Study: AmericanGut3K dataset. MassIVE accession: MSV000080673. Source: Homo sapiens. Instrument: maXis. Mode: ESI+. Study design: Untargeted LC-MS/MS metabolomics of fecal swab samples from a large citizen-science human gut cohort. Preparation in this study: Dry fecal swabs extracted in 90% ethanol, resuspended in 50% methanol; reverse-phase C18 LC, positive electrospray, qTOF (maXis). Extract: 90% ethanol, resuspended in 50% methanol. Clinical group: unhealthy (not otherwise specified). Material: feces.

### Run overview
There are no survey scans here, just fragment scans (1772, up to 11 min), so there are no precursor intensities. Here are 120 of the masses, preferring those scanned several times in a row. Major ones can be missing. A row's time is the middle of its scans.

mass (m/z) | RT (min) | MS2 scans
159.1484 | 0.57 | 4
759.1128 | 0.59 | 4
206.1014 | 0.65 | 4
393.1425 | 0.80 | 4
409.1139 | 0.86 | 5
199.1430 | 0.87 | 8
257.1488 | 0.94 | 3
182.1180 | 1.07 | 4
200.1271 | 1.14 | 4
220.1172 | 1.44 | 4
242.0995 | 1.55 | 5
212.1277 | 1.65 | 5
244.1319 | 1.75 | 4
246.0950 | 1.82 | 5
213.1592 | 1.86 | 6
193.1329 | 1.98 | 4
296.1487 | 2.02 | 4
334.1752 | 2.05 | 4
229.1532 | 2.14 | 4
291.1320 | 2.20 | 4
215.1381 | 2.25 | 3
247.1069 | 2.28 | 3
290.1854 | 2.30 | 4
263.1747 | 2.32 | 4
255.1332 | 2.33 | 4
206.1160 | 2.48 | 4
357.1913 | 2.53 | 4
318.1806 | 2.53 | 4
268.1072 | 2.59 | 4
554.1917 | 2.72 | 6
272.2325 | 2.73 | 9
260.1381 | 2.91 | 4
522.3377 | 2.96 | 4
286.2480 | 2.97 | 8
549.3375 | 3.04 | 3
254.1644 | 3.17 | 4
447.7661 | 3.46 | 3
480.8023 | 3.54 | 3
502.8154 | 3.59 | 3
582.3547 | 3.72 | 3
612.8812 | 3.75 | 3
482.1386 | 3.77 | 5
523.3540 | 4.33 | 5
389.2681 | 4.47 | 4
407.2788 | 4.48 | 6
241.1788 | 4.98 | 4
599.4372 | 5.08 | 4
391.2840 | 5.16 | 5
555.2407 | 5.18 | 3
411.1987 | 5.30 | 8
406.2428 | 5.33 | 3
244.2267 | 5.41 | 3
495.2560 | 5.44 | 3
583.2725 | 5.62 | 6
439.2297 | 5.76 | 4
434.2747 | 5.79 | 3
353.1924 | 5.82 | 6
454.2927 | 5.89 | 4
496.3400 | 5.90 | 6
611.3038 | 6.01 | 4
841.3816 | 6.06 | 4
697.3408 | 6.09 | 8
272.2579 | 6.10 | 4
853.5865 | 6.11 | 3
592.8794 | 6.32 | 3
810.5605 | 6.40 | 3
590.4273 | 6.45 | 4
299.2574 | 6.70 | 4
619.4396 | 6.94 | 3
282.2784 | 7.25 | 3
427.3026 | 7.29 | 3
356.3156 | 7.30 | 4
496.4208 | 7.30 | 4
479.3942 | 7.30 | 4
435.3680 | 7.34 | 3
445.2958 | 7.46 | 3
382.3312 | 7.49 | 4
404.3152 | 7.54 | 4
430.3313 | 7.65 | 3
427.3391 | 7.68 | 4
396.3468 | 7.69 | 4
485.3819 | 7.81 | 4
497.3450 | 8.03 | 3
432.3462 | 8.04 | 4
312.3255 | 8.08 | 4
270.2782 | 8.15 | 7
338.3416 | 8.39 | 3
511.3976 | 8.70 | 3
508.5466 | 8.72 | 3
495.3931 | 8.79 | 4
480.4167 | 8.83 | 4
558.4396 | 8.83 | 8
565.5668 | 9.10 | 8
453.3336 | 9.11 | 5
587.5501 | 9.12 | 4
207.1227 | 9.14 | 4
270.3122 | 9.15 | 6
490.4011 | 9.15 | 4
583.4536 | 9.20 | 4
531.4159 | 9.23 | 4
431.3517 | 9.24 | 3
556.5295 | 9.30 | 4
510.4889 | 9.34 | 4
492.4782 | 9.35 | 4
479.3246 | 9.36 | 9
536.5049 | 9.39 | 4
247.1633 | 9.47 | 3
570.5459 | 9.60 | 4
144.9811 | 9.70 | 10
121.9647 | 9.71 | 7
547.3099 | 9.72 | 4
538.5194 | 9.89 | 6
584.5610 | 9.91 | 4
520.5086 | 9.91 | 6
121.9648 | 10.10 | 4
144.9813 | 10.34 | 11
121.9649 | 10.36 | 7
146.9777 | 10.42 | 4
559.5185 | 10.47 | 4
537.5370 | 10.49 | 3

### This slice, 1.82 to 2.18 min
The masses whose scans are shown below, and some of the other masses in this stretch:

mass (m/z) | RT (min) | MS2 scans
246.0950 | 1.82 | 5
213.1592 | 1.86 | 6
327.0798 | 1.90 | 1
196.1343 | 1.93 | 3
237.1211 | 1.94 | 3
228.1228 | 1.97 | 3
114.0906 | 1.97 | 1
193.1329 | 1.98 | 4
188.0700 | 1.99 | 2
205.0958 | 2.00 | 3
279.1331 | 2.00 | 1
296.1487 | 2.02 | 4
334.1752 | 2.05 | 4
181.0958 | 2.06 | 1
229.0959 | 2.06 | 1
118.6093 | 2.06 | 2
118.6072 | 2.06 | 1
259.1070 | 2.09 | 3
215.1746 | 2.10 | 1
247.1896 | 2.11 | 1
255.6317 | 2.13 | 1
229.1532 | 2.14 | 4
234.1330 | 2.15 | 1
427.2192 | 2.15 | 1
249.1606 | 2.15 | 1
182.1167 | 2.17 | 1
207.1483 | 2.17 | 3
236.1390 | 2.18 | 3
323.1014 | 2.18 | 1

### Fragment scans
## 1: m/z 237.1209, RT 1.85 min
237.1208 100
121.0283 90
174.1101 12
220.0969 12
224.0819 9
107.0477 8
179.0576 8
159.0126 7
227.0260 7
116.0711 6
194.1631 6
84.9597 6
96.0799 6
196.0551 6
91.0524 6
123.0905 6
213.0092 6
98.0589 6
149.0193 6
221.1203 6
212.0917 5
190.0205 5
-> Likely formula C10H18N2O3 ([M+Na]+, ion C10H18N2NaO3+). This ion alone may not settle the call. (p = 0.82).
Peak assignments:
  237.1208 precursor
  149.0193 C6H6NaO3+ (C4H12N2 lost)
  123.0905 C7H11N2+ (C3H7NaO3 lost)
  121.0283 C7H5O2+
  107.0477 C7H7O+
  98.0589 C5H8NO+ (C5H10NNaO2 lost)
  96.0799 C6H10N+ (C4H8NNaO3 lost)

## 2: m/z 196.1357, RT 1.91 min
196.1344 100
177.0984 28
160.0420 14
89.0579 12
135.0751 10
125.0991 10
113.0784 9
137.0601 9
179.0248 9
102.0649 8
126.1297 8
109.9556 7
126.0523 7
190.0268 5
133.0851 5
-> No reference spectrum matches. Formula: undetermined.

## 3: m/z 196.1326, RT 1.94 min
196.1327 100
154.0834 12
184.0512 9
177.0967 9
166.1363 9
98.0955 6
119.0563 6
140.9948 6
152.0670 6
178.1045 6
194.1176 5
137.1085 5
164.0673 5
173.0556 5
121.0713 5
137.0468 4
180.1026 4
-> Ion formula probably C11H18NO2+.

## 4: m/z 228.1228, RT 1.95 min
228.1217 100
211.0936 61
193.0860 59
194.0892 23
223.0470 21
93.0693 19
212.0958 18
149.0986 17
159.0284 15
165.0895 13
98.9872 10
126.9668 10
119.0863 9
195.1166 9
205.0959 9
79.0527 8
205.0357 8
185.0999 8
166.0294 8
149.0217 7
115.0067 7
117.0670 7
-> Ion formula probably C11H18NO4+.

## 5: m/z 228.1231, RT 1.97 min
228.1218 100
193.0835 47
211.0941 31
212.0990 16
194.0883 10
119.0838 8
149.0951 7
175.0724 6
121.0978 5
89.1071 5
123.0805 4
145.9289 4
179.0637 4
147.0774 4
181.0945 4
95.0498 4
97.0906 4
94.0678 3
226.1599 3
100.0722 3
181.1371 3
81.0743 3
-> The ion is C11H18NO4+. (p = 0.95).
Peak assignments:
  228.1218 precursor
  211.0941 C11H15O4+ (NH3 lost)
  193.0835 C11H13O3+ (H2O + NH3 lost)
  149.0951 C10H13O+ (CH5NO3 lost)
  123.0805 C8H11O+ (C3H7NO3 lost)
  119.0838 C9H11+ (C2H7NO4 lost)

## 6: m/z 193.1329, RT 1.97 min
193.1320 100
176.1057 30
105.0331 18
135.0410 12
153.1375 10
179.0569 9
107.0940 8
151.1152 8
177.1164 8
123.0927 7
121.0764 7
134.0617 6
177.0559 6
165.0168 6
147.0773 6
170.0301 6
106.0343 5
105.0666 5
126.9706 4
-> Likely formula C11H16N2O ([M+H]+, ion C11H17N2O+).

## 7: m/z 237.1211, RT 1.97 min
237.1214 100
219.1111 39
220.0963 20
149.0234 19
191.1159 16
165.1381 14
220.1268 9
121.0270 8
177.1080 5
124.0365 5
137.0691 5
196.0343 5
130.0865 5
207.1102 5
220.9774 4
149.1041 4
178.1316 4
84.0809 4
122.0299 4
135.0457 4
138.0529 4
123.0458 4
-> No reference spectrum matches. Formula: undetermined. Precursor loses CH2O to 207.1102, CH2O2 to 191.1159. Small ions: 165.1381 C10H17N2+, 84.0809 C5H10N+.

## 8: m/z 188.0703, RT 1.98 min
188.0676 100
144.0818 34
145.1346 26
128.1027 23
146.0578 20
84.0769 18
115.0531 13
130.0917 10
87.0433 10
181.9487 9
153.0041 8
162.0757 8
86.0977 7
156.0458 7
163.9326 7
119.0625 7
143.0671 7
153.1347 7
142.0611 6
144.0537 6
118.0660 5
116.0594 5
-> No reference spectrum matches. Formula: undetermined. Small ions: 115.0531 C9H7+.

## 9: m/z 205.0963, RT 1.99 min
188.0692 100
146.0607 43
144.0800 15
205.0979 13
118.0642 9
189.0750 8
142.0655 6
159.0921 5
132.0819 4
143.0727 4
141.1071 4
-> Likely Tryptophan, NC(Cc1c[nH]c2ccccc12)C(=O)O (C11H12N2O2, [M+H]+). This scan alone may not settle the call. (p = 0.84).
Structure candidates for C11H12N2O2 [M+H]+, most likely first:
  0.84 Tryptophan, NC(Cc1c[nH]c2ccccc12)C(=O)O
  0.16 something else
Peak assignments:
  205.0979 precursor
  188.0692 C11H10NO2+ (NH3 lost)
  144.0800 C10H10N+ (CH3NO2 lost)
  118.0642 C8H8N+ (piece *c1c[nH]c2ccccc12)

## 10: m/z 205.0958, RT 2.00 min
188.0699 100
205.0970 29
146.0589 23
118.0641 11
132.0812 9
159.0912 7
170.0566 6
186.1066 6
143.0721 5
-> [M+H]+ of C11H12N2O2; best candidate, uncertain: Tryptophan, NC(Cc1c[nH]c2ccccc12)C(=O)O. This scan alone may not settle the call. (p = 0.65).
Structure candidates for C11H12N2O2 [M+H]+, most likely first:
  0.65 Tryptophan, NC(Cc1c[nH]c2ccccc12)C(=O)O
  0.35 something else
Peak assignments:
  205.0970 precursor
  188.0699 C11H10NO2+ (NH3 lost)
  159.0912 C10H11N2+ (CH2O2 lost)
  146.0589 C9H8NO+ (C2H5NO lost)
  118.0641 C8H8N+ (C3H5NO2 lost)

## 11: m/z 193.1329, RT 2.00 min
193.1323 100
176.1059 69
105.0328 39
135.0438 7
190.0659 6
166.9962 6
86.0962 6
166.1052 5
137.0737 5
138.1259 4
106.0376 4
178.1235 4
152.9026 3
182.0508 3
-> Likely formula C11H16N2O ([M+H]+, ion C11H17N2O+). (p = 0.99).
Structure candidates for C11H16N2O [M+H]+, most likely first:
  0.46 Aminobutyl benzamide, NCCCCNC(=O)c1ccccc1
  0.54 something else
Peak assignments:
  193.1323 precursor
  176.1059 C11H14NO+ (NH3 lost)
  138.1259 C9H16N+ (C2HNO lost)
  105.0328 C7H5O+ (C4H12N2 lost)
  86.0962 C5H12N+ (C6H5NO lost)

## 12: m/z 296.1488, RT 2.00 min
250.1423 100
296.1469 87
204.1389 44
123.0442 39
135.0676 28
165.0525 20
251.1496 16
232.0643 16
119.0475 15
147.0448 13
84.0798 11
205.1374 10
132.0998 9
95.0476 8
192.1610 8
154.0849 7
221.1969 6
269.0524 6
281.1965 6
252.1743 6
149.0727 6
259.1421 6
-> [M+H]+ of C15H21NO5; a weak lead is CC(C)CC(NC(Cc1ccc(O)cc1)C(=O)O)C(=O)O or something close to it. (p = 0.52). Likely class: Carboxylic acids and derivatives.
Structure candidates for C15H21NO5 [M+H]+, most likely first:
  0.10 CC(C)CC(NC(Cc1ccc(O)cc1)C(=O)O)C(=O)O
  0.90 something else
Peak assignments:
  296.1469 precursor
  251.1496 C14H21NO3+•
  250.1423 C14H20NO3+ (CH2O2 lost)
  165.0525 C9H9O3+ (C6H13NO2 lost)
  154.0849 C8H12NO2+ (C7H10O3 lost)
  135.0676 C8H9NO+•
  123.0442 C7H7O2+ (C8H15NO3 lost)
  119.0475 C8H7O+ (C7H15NO4 lost)
  95.0476 C6H7O+
  84.0798 C5H10N+

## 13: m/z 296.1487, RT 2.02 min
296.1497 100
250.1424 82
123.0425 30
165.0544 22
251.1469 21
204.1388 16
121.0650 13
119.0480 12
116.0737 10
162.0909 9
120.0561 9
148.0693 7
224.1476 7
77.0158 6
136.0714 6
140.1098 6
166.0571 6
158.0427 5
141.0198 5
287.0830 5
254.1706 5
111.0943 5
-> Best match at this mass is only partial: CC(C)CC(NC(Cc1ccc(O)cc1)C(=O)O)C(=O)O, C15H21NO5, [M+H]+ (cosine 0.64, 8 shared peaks). Formula candidates: C15H22NO5+, score 0.83. Top candidate: [M+H]+ of C15H21NO5. Under C15H22NO5+: assigned ions: 250.1424 C14H20NO3+, 165.0544 C9H9O3+, 162.0909 C10H12NO+, 123.0425 C7H7O2+, 119.0480 C8H7O+. Precursor loses CH2O2 to 250.1424.

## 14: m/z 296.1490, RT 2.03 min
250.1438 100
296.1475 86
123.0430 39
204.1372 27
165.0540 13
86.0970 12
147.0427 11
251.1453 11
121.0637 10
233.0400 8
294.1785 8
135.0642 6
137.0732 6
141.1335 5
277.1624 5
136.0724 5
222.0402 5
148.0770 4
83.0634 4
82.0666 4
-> The ion is C15H22NO5+.

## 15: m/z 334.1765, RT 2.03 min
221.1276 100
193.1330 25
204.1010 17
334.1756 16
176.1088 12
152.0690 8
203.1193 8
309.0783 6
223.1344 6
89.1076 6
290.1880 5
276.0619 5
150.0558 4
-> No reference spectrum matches. Formula candidates: C15H29NO5P+, score 0.17. Small ions: 89.1076 C4H13N2+.

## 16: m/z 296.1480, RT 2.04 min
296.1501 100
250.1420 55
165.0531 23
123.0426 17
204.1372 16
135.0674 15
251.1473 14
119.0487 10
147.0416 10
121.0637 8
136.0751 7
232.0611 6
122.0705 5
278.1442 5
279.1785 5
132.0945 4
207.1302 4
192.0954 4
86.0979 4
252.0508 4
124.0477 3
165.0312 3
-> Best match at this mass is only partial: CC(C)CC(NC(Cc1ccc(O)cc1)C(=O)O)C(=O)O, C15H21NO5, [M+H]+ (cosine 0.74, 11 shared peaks). Formula candidates: C15H22NO5+, score 0.87. Top candidate: [M+H]+ of C15H21NO5. Under C15H22NO5+: fragments: 250.1420 C14H20NO3+, 204.1372 C13H18NO+, 165.0531 C9H9O3+, 136.0751 C8H10NO+, 123.0426 C7H7O2+, 121.0637 C8H9O+, 119.0487 C8H7O+. Precursor loses CH2O2 to 250.1420.

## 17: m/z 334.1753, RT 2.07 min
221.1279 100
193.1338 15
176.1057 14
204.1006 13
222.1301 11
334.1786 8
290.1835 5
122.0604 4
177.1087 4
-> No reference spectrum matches. Formula candidates: C17H24N3O4+, score 0.57. Top candidate: [M+H]+ of C17H23N3O4. Under C17H24N3O4+: peaks explained: 290.1835 C16H24N3O2+, 221.1279 C12H17N2O2+, 204.1006 C12H14NO2+, 176.1057 C11H14NO+.

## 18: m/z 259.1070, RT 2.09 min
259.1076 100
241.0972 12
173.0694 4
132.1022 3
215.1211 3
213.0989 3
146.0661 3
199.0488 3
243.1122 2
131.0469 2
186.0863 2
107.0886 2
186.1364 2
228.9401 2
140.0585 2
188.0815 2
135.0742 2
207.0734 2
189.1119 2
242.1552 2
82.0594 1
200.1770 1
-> Ion formula probably C14H15N2O3+.

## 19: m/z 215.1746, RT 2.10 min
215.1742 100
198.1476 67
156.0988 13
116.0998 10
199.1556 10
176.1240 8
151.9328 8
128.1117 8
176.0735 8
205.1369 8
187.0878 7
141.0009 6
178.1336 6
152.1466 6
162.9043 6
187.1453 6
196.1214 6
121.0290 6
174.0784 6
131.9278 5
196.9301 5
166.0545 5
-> Ion formula probably C11H23N2O2+. (p = 0.61).
Peak assignments:
  215.1742 precursor
  198.1476 C11H20NO2+ (NH3 lost)

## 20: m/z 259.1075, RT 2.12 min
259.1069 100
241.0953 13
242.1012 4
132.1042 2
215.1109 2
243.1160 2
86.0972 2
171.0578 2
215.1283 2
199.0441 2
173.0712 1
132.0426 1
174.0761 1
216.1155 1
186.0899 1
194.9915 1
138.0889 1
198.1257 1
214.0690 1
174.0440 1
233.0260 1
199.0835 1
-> Ion formula probably C14H15N2O3+.

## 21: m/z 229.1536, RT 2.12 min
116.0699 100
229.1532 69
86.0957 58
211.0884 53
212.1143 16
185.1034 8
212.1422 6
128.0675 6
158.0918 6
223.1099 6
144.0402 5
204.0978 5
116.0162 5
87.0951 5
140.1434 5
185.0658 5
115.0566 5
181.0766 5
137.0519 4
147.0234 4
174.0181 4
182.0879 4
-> Likely formula C11H20N2O3 ([M+H]+, ion C11H21N2O3+). (p = 0.81).
Structure candidates for C11H20N2O3 [M+H]+, most likely first:
  0.14 H-Ile-Pro-OH, CCC(C)C(N)C(=O)N1CCCC1C(=O)O
  0.11 Leucylproline, CC(C)CC(N)C(=O)N1CCCC1C(=O)O
  0.75 something else
Peak assignments:
  229.1532 precursor
  116.0699 C5H10NO2+ (C6H11NO lost)
  86.0957 C5H12N+ (C6H9NO3 lost)

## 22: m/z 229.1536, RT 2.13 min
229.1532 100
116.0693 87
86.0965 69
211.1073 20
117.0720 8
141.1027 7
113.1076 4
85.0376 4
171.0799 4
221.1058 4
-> Likely formula C11H20N2O3 ([M+H]+, ion C11H21N2O3+). This scan alone may not settle the call. (p = 0.93).
Structure candidates for C11H20N2O3 [M+H]+, most likely first:
  0.16 H-Ile-Pro-OH, CCC(C)C(N)C(=O)N1CCCC1C(=O)O
  0.12 Leucylproline, CC(C)CC(N)C(=O)N1CCCC1C(=O)O
  0.72 something else
Peak assignments:
  229.1532 precursor
  116.0693 C5H10NO2+ (C6H11NO lost)
  86.0965 C5H12N+ (C6H9NO3 lost)

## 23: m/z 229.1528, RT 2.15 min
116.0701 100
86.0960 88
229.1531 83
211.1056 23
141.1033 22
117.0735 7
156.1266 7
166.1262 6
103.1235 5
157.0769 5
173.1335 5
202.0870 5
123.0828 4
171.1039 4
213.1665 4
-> Likely formula C11H20N2O3 ([M+H]+, ion C11H21N2O3+). (p = 0.82). Likely class: Carboxylic acids and derivatives. This scan alone may not settle the call.
Peak assignments:
  229.1531 precursor
  116.0701 C5H10NO2+ (C6H11NO lost)
  86.0960 C5H12N+ (C6H9NO3 lost)

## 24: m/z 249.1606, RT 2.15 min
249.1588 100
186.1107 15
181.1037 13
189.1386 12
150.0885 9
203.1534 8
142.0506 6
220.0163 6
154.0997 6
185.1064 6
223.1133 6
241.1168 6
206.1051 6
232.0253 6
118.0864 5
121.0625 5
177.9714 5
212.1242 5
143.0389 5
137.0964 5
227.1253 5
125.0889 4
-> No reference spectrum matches. Formula: undetermined. Precursor loses CH2O2 to 203.1534, C2H4O2 to 189.1386.

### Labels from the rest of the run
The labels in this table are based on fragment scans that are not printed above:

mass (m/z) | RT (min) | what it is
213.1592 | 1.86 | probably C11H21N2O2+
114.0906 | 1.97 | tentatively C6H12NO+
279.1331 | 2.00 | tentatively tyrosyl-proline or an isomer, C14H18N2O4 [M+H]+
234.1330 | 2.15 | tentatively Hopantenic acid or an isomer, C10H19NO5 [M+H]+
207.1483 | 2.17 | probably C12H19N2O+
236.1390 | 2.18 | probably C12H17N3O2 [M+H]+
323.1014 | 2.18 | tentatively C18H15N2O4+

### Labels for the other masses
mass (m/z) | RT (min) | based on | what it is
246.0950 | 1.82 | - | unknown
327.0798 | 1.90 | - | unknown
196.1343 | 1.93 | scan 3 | tentatively C11H18NO2+
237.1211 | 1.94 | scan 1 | probably C10H18N2O3 [M+Na]+
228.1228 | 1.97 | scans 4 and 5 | tentatively C11H18NO4+
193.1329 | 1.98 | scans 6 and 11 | probably C11H16N2O [M+H]+
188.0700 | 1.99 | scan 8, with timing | probably [M+H-NH3]+ of the molecule that gives 205.0958 (likely Tryptophan)
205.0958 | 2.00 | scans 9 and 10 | likely Tryptophan, C11H12N2O2 [M+H]+
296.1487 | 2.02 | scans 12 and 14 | tentatively CC(C)CC(NC(Cc1ccc(O)cc1)C(=O)O)C(=O)O or an isomer, C15H21NO5 [M+H]+
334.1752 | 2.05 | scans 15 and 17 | unknown
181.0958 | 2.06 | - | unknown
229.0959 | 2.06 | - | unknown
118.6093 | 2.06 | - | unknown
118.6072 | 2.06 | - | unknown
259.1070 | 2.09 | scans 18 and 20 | tentatively C14H15N2O3+
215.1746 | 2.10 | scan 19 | tentatively C11H23N2O2+
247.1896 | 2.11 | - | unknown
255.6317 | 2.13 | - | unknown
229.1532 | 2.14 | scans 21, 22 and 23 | probably C11H20N2O3 [M+H]+
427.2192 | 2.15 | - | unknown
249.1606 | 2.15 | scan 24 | unknown
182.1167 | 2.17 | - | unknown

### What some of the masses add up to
- At 2.00 min, 2 masses probably come from one molecule, likely Tryptophan (C11H12N2O2): 205.0958 [M+H]+ and 188.0700 [M+H-NH3]+.